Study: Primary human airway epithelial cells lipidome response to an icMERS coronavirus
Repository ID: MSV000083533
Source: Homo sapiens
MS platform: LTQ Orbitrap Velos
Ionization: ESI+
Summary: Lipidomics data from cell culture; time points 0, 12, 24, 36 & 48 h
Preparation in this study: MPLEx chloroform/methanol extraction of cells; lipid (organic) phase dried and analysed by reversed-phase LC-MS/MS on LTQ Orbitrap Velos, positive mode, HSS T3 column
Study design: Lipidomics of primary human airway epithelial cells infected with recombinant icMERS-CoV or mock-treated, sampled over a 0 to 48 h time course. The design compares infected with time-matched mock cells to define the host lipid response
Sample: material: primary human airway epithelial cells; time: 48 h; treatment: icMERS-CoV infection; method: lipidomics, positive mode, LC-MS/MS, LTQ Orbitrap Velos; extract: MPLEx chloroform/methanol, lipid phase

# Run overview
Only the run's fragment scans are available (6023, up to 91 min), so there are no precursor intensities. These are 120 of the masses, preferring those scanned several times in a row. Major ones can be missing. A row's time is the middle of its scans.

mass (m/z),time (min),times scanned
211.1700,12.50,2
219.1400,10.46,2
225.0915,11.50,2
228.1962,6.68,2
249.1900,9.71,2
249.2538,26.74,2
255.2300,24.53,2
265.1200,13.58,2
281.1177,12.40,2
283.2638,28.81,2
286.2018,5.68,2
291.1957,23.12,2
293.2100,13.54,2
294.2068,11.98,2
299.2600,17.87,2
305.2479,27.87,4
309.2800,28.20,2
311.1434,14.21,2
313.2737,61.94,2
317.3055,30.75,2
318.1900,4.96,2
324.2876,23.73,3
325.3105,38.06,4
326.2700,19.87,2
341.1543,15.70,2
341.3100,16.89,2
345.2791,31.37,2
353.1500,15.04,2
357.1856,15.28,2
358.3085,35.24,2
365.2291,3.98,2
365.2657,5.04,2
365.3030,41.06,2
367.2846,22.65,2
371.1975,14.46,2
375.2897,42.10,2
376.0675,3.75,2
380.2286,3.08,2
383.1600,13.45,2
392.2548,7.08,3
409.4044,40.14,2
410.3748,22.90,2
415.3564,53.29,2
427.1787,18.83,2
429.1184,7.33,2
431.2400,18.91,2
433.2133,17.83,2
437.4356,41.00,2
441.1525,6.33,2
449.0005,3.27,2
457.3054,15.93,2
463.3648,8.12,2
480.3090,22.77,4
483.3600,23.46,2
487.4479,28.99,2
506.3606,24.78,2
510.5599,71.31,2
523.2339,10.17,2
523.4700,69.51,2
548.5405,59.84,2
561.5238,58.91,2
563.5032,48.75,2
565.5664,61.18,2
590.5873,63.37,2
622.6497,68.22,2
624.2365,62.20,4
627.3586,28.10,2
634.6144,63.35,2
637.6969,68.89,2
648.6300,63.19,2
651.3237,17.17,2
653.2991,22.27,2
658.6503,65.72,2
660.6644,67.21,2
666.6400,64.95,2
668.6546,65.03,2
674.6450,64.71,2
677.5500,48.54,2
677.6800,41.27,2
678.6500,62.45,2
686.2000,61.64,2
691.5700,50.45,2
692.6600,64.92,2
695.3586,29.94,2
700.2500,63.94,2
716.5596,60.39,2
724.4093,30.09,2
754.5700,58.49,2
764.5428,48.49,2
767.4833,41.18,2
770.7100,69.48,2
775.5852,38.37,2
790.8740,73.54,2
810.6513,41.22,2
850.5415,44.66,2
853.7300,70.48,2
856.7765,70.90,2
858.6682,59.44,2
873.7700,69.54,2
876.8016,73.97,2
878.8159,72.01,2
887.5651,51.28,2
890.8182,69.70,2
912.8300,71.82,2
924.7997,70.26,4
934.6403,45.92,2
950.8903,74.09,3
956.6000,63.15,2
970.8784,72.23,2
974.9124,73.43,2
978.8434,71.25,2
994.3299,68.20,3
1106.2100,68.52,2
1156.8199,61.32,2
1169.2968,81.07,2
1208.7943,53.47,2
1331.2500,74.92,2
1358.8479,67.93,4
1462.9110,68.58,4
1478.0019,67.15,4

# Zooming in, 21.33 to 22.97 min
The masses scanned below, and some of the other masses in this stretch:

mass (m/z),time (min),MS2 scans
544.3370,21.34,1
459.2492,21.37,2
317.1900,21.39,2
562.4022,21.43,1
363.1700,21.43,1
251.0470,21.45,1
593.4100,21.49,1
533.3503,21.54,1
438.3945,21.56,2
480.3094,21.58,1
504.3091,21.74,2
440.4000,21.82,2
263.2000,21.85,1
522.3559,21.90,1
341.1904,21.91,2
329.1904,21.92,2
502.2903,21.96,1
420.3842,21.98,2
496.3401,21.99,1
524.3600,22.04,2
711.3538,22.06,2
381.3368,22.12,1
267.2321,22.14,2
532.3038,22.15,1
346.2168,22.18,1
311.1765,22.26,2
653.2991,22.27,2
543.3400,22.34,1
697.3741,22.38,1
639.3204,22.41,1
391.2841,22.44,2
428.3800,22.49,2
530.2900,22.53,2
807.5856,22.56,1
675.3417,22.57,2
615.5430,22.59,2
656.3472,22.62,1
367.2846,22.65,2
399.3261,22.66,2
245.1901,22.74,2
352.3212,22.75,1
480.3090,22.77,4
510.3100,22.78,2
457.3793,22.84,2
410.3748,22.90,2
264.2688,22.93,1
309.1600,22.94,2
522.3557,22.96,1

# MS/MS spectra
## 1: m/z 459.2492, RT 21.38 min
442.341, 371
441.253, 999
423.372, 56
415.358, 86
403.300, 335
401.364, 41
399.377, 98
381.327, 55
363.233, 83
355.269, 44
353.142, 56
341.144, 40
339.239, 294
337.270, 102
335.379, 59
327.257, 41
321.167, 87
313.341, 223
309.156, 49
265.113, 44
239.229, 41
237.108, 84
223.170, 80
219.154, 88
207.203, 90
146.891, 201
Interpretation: Tentative composition C21H41NaO7P+. A better scan would help confirm this.

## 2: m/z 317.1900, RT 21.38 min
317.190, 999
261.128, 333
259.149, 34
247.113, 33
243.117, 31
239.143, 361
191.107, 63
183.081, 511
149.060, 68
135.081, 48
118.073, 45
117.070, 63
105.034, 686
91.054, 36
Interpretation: Ion C23H25O+, likely [M+H]+ of C23H24O; structure open. (p = 0.80).
Chance of each structure for C23H24O [M+H]+: CC1=C(c2ccc(C(C)(C)C)cc2C(=O)c2ccccc2)CC=C1 0.14 | CC1=CCC(c2ccc(C(C)(C)C)cc2C(=O)c2ccccc2)=C1 0.06 | CC1=CC(c2ccc(C(C)(C)C)cc2C(=O)c2ccccc2)C=C1 0.03 | none of these 0.77
Assigned peaks: m/z 91.054 C7H7+ | m/z 105.034 C7H5O+ | m/z 117.070 C9H9+ | m/z 135.081 C9H11O+ loss of C14H14 | m/z 183.081 C13H11O+ loss of C10H14 | m/z 239.143 C17H19O+ loss of C6H6 | m/z 243.117 C19H15+ loss of C4H10O | m/z 247.113 C18H15O+ loss of C5H10 | m/z 259.149 C20H19+ loss of C3H6O | m/z 261.128 C19H17O+ loss of C4H8 | m/z 317.190 C23H25O+ (precursor)

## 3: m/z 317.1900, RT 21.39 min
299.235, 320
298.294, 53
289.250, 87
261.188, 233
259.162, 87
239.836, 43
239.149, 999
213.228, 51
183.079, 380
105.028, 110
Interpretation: Tentative composition C23H25O+. A better scan would help confirm this. Much of the strong signal is not assigned to this ion.

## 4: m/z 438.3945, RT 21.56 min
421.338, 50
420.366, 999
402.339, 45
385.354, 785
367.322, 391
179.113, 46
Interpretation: Tentative composition C27H52NO3+. (p = 0.85). Class: Steroids and steroid derivatives.
Assigned peaks: m/z 367.322 C23H43O3+ loss of C4H9N

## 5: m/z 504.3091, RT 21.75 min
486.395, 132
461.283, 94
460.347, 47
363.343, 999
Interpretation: Tentative composition C25H47NO7P+. A better scan would help confirm this. Much of the strong signal is not assigned to this ion.

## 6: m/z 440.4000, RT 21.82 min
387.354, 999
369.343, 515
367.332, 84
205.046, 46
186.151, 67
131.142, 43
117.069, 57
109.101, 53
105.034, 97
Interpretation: By mass alone: 117.069 C9H9+, 109.101 C8H13+.

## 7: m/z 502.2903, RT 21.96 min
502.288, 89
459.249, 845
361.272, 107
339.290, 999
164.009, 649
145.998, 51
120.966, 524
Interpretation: Tentative: LPE 18:1 (C23H46NO7P, [M+Na]+). Compound class: lysophosphatidylethanolamine.
Assigned peaks: m/z 145.998 C2H6NNaO3P+ | m/z 164.009 C2H8NNaO4P+ | m/z 339.290 C21H39O3+ loss of C2H7NNaO4P | m/z 361.272 C21H38NaO3+ loss of C2H8NO4P | m/z 459.249 C21H41NaO7P+ loss of C2H5N | m/z 502.288 C23H46NNaO7P+ (precursor)

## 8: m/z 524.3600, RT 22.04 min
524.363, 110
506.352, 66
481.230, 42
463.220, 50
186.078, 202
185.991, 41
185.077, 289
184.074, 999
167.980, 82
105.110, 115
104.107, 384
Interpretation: Tentative composition C26H53NO7P+. What was isolated is the M+2 isotope of that ion. (p = 0.63)

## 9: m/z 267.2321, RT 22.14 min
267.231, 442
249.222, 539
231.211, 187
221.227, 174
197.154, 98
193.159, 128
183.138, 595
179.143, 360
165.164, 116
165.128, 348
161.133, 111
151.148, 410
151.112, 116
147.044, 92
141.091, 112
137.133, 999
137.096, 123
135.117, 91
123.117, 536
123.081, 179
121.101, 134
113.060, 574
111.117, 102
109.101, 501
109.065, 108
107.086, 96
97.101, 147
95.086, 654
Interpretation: Ion C17H31O2+, likely [M+H]+ of C17H30O2; structure open. (p = 0.75).
Chance of each structure for C17H30O2 [M+H]+: 4-dodecyl-2-methyl-2H-furan-5-one, CCCCCCCCCCCCC1=CC(C)OC1=O 0.22 | Capensifuranone, CCCC(C)CC(C)CC(C)C1OC(=O)C(C)=C1C 0.07 | 2-heptyl-4-hexyl-2H-furan-5-one, CCCCCCCC1C=C(CCCCCC)C(=O)O1 0.06 | none of these 0.65
Assigned peaks: m/z 95.086 C7H11+ loss of C10H20O2 | m/z 97.101 C7H13+ loss of C10H18O2 | m/z 107.086 C8H11+ loss of C9H20O2 | m/z 109.065 C7H9O+ loss of C10H22O | m/z 109.101 C8H13+ loss of C9H18O2 | m/z 111.117 C8H15+ loss of C9H16O2 | m/z 113.060 C6H9O2+ loss of C11H22 | m/z 121.101 C9H13+ loss of C8H18O2 | m/z 123.081 C8H11O+ loss of C9H20O | m/z 123.117 C9H15+ loss of C8H16O2 | m/z 135.117 C10H15+ loss of C7H16O2 | m/z 137.096 C9H13O+ loss of C8H18O | m/z 137.133 C10H17+ loss of C7H14O2 | m/z 141.091 C8H13O2+ loss of C9H18 | m/z 151.112 C10H15O+ loss of C7H16O | m/z 151.148 C11H19+ loss of C6H12O2 | m/z 165.128 C11H17O+ loss of C6H14O | m/z 165.164 C12H21+ loss of C5H10O2 | m/z 179.143 C12H19O+ loss of C5H12O | m/z 183.138 C11H19O2+ loss of C6H12 | m/z 193.159 C13H21O+ loss of C4H10O | m/z 197.154 C12H21O2+ loss of C5H10 | m/z 221.227 C16H29+ loss of CH2O2 | m/z 231.211 C17H27+ loss of 2 H2O | m/z 249.222 C17H29O+ loss of H2O | m/z 267.231 C17H31O2+ (precursor)

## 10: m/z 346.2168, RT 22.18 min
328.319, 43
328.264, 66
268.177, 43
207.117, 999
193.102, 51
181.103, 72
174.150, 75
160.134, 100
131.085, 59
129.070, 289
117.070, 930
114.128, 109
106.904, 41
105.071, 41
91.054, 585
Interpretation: Tentative composition C24H28NO+. (p = 0.60).
Assigned peaks: m/z 91.054 C7H7+ | m/z 105.071 C8H9+ | m/z 114.128 C7H16N+ | m/z 117.070 C9H9+ | m/z 129.070 C10H9+ | m/z 131.085 C10H11+ | m/z 193.102 C15H13+ loss of C9H15NO | m/z 207.117 C16H15+ loss of C8H13NO

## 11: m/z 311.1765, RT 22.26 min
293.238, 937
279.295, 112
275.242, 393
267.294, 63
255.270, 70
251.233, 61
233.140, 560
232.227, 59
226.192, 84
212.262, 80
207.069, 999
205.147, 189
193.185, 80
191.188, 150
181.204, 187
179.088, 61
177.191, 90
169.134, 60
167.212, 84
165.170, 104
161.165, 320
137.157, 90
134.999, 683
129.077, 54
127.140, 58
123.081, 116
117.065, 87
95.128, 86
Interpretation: By mass alone: 161.165 C8H21N2O+.

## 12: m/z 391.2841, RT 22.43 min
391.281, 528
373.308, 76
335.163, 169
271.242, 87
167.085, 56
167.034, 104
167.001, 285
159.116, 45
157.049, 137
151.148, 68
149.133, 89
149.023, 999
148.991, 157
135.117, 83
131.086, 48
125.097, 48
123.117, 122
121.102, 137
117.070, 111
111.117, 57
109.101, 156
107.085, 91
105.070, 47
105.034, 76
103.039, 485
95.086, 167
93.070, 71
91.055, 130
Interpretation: Ion C24H39O4+, likely [M+H]+ of C24H38O4; structure open. A better scan would help confirm this. (p = 0.83).
Assigned peaks: m/z 91.055 C7H7+ | m/z 93.070 C7H9+ | m/z 95.086 C7H11+ | m/z 103.039 C4H7O3+ | m/z 105.034 C7H5O+ | m/z 105.070 C8H9+ | m/z 107.085 C8H11+ | m/z 109.101 C8H13+ | m/z 111.117 C8H15+ | m/z 117.070 C9H9+ | m/z 121.102 C9H13+ | m/z 123.117 C9H15+ | m/z 125.097 C8H13O+ | m/z 131.086 C10H11+ | m/z 135.117 C10H15+ | m/z 149.023 C8H5O3+ | m/z 149.133 C11H17+ | m/z 151.148 C11H19+ | m/z 157.049 C7H9O4+ | m/z 167.034 C8H7O4+ | m/z 271.242 C20H31+ loss of C4H8O4 | m/z 391.281 C24H39O4+ (precursor)

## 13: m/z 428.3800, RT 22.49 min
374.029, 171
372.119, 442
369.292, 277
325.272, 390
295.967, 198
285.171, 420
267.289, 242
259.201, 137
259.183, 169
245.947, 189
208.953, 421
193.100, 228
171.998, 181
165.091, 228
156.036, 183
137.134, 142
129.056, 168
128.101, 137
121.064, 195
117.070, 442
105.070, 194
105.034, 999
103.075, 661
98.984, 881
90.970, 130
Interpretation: By mass alone: 117.070 C9H9+, 105.070 C8H9+.

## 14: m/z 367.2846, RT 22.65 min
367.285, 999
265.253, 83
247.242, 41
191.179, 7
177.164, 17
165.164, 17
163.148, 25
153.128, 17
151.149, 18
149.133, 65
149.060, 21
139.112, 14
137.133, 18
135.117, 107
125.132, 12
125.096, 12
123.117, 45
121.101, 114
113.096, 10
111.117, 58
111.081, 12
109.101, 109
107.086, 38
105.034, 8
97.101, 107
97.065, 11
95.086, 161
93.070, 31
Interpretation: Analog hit: MG 18:1 | [M+H-H2O]+ | delta +27.9949 | +CO. Ion formula C22H39O4+. Treat the relationship as a lead only.
Assigned peaks: m/z 93.070 C7H9+ | m/z 95.086 C7H11+ | m/z 97.065 C6H9O+ | m/z 97.101 C7H13+ | m/z 107.086 C8H11+ | m/z 109.101 C8H13+ | m/z 111.081 C7H11O+ | m/z 111.117 C8H15+ | m/z 113.096 C7H13O+ | m/z 121.101 C9H13+ | m/z 123.117 C9H15+ | m/z 125.096 C8H13O+ | m/z 125.132 C9H17+ | m/z 135.117 C10H15+ | m/z 137.133 C10H17+ | m/z 139.112 C9H15O+ | m/z 149.133 C11H17+ | m/z 151.149 C11H19+ | m/z 153.128 C10H17O+ | m/z 163.148 C12H19+ | m/z 165.164 C12H21+ | m/z 177.164 C13H21+ loss of C9H18O4 | m/z 191.179 C14H23+ loss of C8H16O4 | m/z 247.242 C18H31+ loss of C4H8O4 | m/z 265.253 C18H33O+ loss of C4H6O3 | m/z 367.285 C22H39O4+ (precursor)

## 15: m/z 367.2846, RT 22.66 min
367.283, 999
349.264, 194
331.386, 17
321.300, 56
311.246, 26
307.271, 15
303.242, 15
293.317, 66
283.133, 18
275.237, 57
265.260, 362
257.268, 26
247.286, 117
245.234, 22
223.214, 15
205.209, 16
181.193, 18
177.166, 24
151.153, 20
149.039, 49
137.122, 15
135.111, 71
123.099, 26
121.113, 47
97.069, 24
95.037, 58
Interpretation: Ion formula C22H39O4+; adduct and structure open. A better scan would help confirm this.

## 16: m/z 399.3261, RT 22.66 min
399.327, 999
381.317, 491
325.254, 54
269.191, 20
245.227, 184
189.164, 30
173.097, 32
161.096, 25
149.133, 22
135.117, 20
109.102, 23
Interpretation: Ion formula C27H43O2+; adduct and structure open. (p = 1.00). Class: Steroids and steroid derivatives.
Chance of each structure: CC(CCCC(C)(C)O)C1CCC2C3CC=C4CC(=O)C=CC4(C)C3CCC12C as [M+H]+ 0.29 | CC(C)C(O)CCC(C)C1CCC2C3C=CC4=CC(=O)CCC4(C)C3CCC12C as [M+H]+ 0.11 | 9,10-seco-5,7,10(19),22-cholestatetraene-1,3-diol, C=C1C(=CC=C2CCCC3(C)C2CCC3C(C)C=CCC(C)C)CC(O)CC1O as [M+H]+ 0.06 | C=C(C)CCCC(C)C1CCC2C3C(O)CC4=CC(=O)CCC4(C)C3CCC12C as [M+H]+ 0.03 | 7alpha,24-dihydroxycholest-4-en-3-one, CC(C)C(O)CCC(C)C1CCC2C3C(O)CC4=CC(=O)CCC4(C)C3CCC12C as [M+H-H2O]+ 0.03 | none of these 0.48
Assigned peaks: m/z 109.102 C8H13+ | m/z 135.117 C10H15+ | m/z 149.133 C11H17+ | m/z 161.096 C11H13O+ | m/z 173.097 C12H13O+ | m/z 189.164 C14H21+ | m/z 245.227 C18H29+ loss of C9H14O2 | m/z 269.191 C19H25O+ loss of C8H18O | m/z 325.254 C23H33O+ loss of C4H10O | m/z 381.317 C27H41O+ loss of H2O | m/z 399.327 C27H43O2+ (precursor)

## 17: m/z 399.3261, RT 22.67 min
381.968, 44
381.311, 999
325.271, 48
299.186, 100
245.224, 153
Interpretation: Ion formula C27H43O2+; adduct and structure open. A better scan would help confirm this.

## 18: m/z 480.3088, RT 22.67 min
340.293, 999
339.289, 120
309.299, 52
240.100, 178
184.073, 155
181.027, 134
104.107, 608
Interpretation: Tentative composition C23H47NO7P+. (p = 0.83). Class: Glycerophospholipids.
Assigned peaks: m/z 104.107 C5H14NO+ | m/z 181.027 C5H10O5P+ | m/z 184.073 C5H15NO4P+ | m/z 240.100 C8H19NO5P+ | m/z 339.289 C21H39O3+ loss of C2H8NO4P

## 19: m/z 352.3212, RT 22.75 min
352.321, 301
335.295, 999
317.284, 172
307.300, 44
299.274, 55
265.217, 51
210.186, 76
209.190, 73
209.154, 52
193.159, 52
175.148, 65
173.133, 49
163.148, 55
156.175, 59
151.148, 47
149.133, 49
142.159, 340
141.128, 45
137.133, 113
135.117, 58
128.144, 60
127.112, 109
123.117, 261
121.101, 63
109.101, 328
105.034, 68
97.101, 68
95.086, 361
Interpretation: Ion formula C22H42NO2+; adduct and structure open. (p = 0.99).
Assigned peaks: m/z 95.086 C7H11+ | m/z 97.101 C7H13+ | m/z 105.034 C7H5O+ | m/z 109.101 C8H13+ | m/z 121.101 C9H13+ | m/z 123.117 C9H15+ | m/z 127.112 C8H15O+ | m/z 128.144 C8H18N+ | m/z 135.117 C10H15+ | m/z 137.133 C10H17+ | m/z 141.128 C9H17O+ | m/z 142.159 C9H20N+ | m/z 149.133 C11H17+ | m/z 151.148 C11H19+ | m/z 156.175 C10H22N+ loss of C12H20O2 | m/z 163.148 C12H19+ loss of C10H23NO2 | m/z 173.133 C13H17+ | m/z 175.148 C13H19+ | m/z 193.159 C13H21O+ loss of C9H21NO | m/z 209.154 C13H21O2+ loss of C9H21N | m/z 209.190 C14H25O+ loss of C8H17NO | m/z 210.186 C13H24NO+ loss of C9H18O | m/z 265.217 C17H29O2+ loss of C5H13N | m/z 299.274 C22H35+ loss of 2 H2O + NH3 | m/z 307.300 C21H39O+ loss of CH3NO | m/z 317.284 C22H37O+ loss of H2O + NH3 | m/z 335.295 C22H39O2+ loss of NH3 | m/z 352.321 C22H42NO2+ (precursor)

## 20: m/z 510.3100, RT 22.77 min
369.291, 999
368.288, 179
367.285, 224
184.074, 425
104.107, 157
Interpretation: Losses from the precursor: C2H8NO4P to 369.291. By mass alone: 104.107 C5H14NO+.

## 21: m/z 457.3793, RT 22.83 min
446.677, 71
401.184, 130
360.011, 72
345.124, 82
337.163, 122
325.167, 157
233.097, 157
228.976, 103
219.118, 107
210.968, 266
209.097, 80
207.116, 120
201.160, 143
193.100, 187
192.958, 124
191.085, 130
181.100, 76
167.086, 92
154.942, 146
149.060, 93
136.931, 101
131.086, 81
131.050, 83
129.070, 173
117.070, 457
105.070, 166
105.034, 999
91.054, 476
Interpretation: By mass alone: 131.086 C10H11+, 129.070 C10H9+, 117.070 C9H9+, 105.070 C8H9+, 91.054 C7H7+. Formula candidates: C29H49N2O2+ 0.35.

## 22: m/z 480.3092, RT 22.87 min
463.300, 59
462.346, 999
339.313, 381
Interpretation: Ion formula C23H47NO7P+; adduct and structure open. A better scan would help confirm this. Much of the strong signal is not assigned to this ion.

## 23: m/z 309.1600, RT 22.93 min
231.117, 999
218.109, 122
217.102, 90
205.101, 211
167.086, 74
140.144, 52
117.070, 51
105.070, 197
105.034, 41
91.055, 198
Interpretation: Formula candidates: C19H21N2O2+ 0.82. Top candidate: [M+H]+ of C19H20N2O2. Under C19H21N2O2+: assigned ions: 231.117 C18H15+, 217.102 C17H13+, 205.101 C16H13+, 167.086 C13H11+, 117.070 C9H9+, 105.070 C8H9+, 105.034 C7H5O+, 91.055 C7H7+.

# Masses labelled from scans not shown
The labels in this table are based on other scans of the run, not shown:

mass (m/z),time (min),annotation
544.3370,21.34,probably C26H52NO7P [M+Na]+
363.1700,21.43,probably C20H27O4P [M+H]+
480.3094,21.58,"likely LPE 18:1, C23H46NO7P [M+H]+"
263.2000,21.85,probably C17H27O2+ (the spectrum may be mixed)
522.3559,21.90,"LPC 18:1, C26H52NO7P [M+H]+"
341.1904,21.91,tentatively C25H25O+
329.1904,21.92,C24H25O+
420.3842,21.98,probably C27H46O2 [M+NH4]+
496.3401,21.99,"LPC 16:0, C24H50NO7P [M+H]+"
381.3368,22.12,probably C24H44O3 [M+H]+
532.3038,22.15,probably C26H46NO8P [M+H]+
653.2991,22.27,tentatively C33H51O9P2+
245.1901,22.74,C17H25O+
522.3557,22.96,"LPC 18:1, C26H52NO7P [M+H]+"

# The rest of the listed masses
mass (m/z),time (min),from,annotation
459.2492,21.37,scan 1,tentatively C21H41NaO7P+
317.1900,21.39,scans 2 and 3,probably C23H24O [M+H]+
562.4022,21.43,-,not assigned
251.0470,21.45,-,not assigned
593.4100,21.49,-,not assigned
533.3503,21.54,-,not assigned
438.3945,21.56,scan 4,tentatively C27H52NO3+
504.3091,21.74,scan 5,tentatively C25H47NO7P+ (the spectrum may be mixed)
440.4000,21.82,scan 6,not assigned
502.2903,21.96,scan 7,"tentatively LPE 18:1 or an isomer, C23H46NO7P [M+Na]+"
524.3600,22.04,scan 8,perhaps an isotope peak of C26H53NO7P+
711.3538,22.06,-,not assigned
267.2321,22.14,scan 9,probably C17H30O2 [M+H]+
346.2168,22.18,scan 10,tentatively C24H28NO+
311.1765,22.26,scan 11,not assigned
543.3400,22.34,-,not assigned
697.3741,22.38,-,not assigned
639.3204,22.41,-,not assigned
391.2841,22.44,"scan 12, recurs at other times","probably C24H38O4 [M+H]+ (perhaps background, or a peak's tail)"
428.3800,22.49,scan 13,not assigned
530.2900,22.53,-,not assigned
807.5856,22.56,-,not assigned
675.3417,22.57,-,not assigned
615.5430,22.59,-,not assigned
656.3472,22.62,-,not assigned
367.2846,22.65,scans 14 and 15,C22H39O4+
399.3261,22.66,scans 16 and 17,C27H43O2+
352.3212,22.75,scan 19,C22H42NO2+
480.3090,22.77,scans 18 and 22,tentatively C23H47NO7P+
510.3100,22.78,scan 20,not assigned
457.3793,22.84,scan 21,not assigned
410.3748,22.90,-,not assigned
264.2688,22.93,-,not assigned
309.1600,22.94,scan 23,not assigned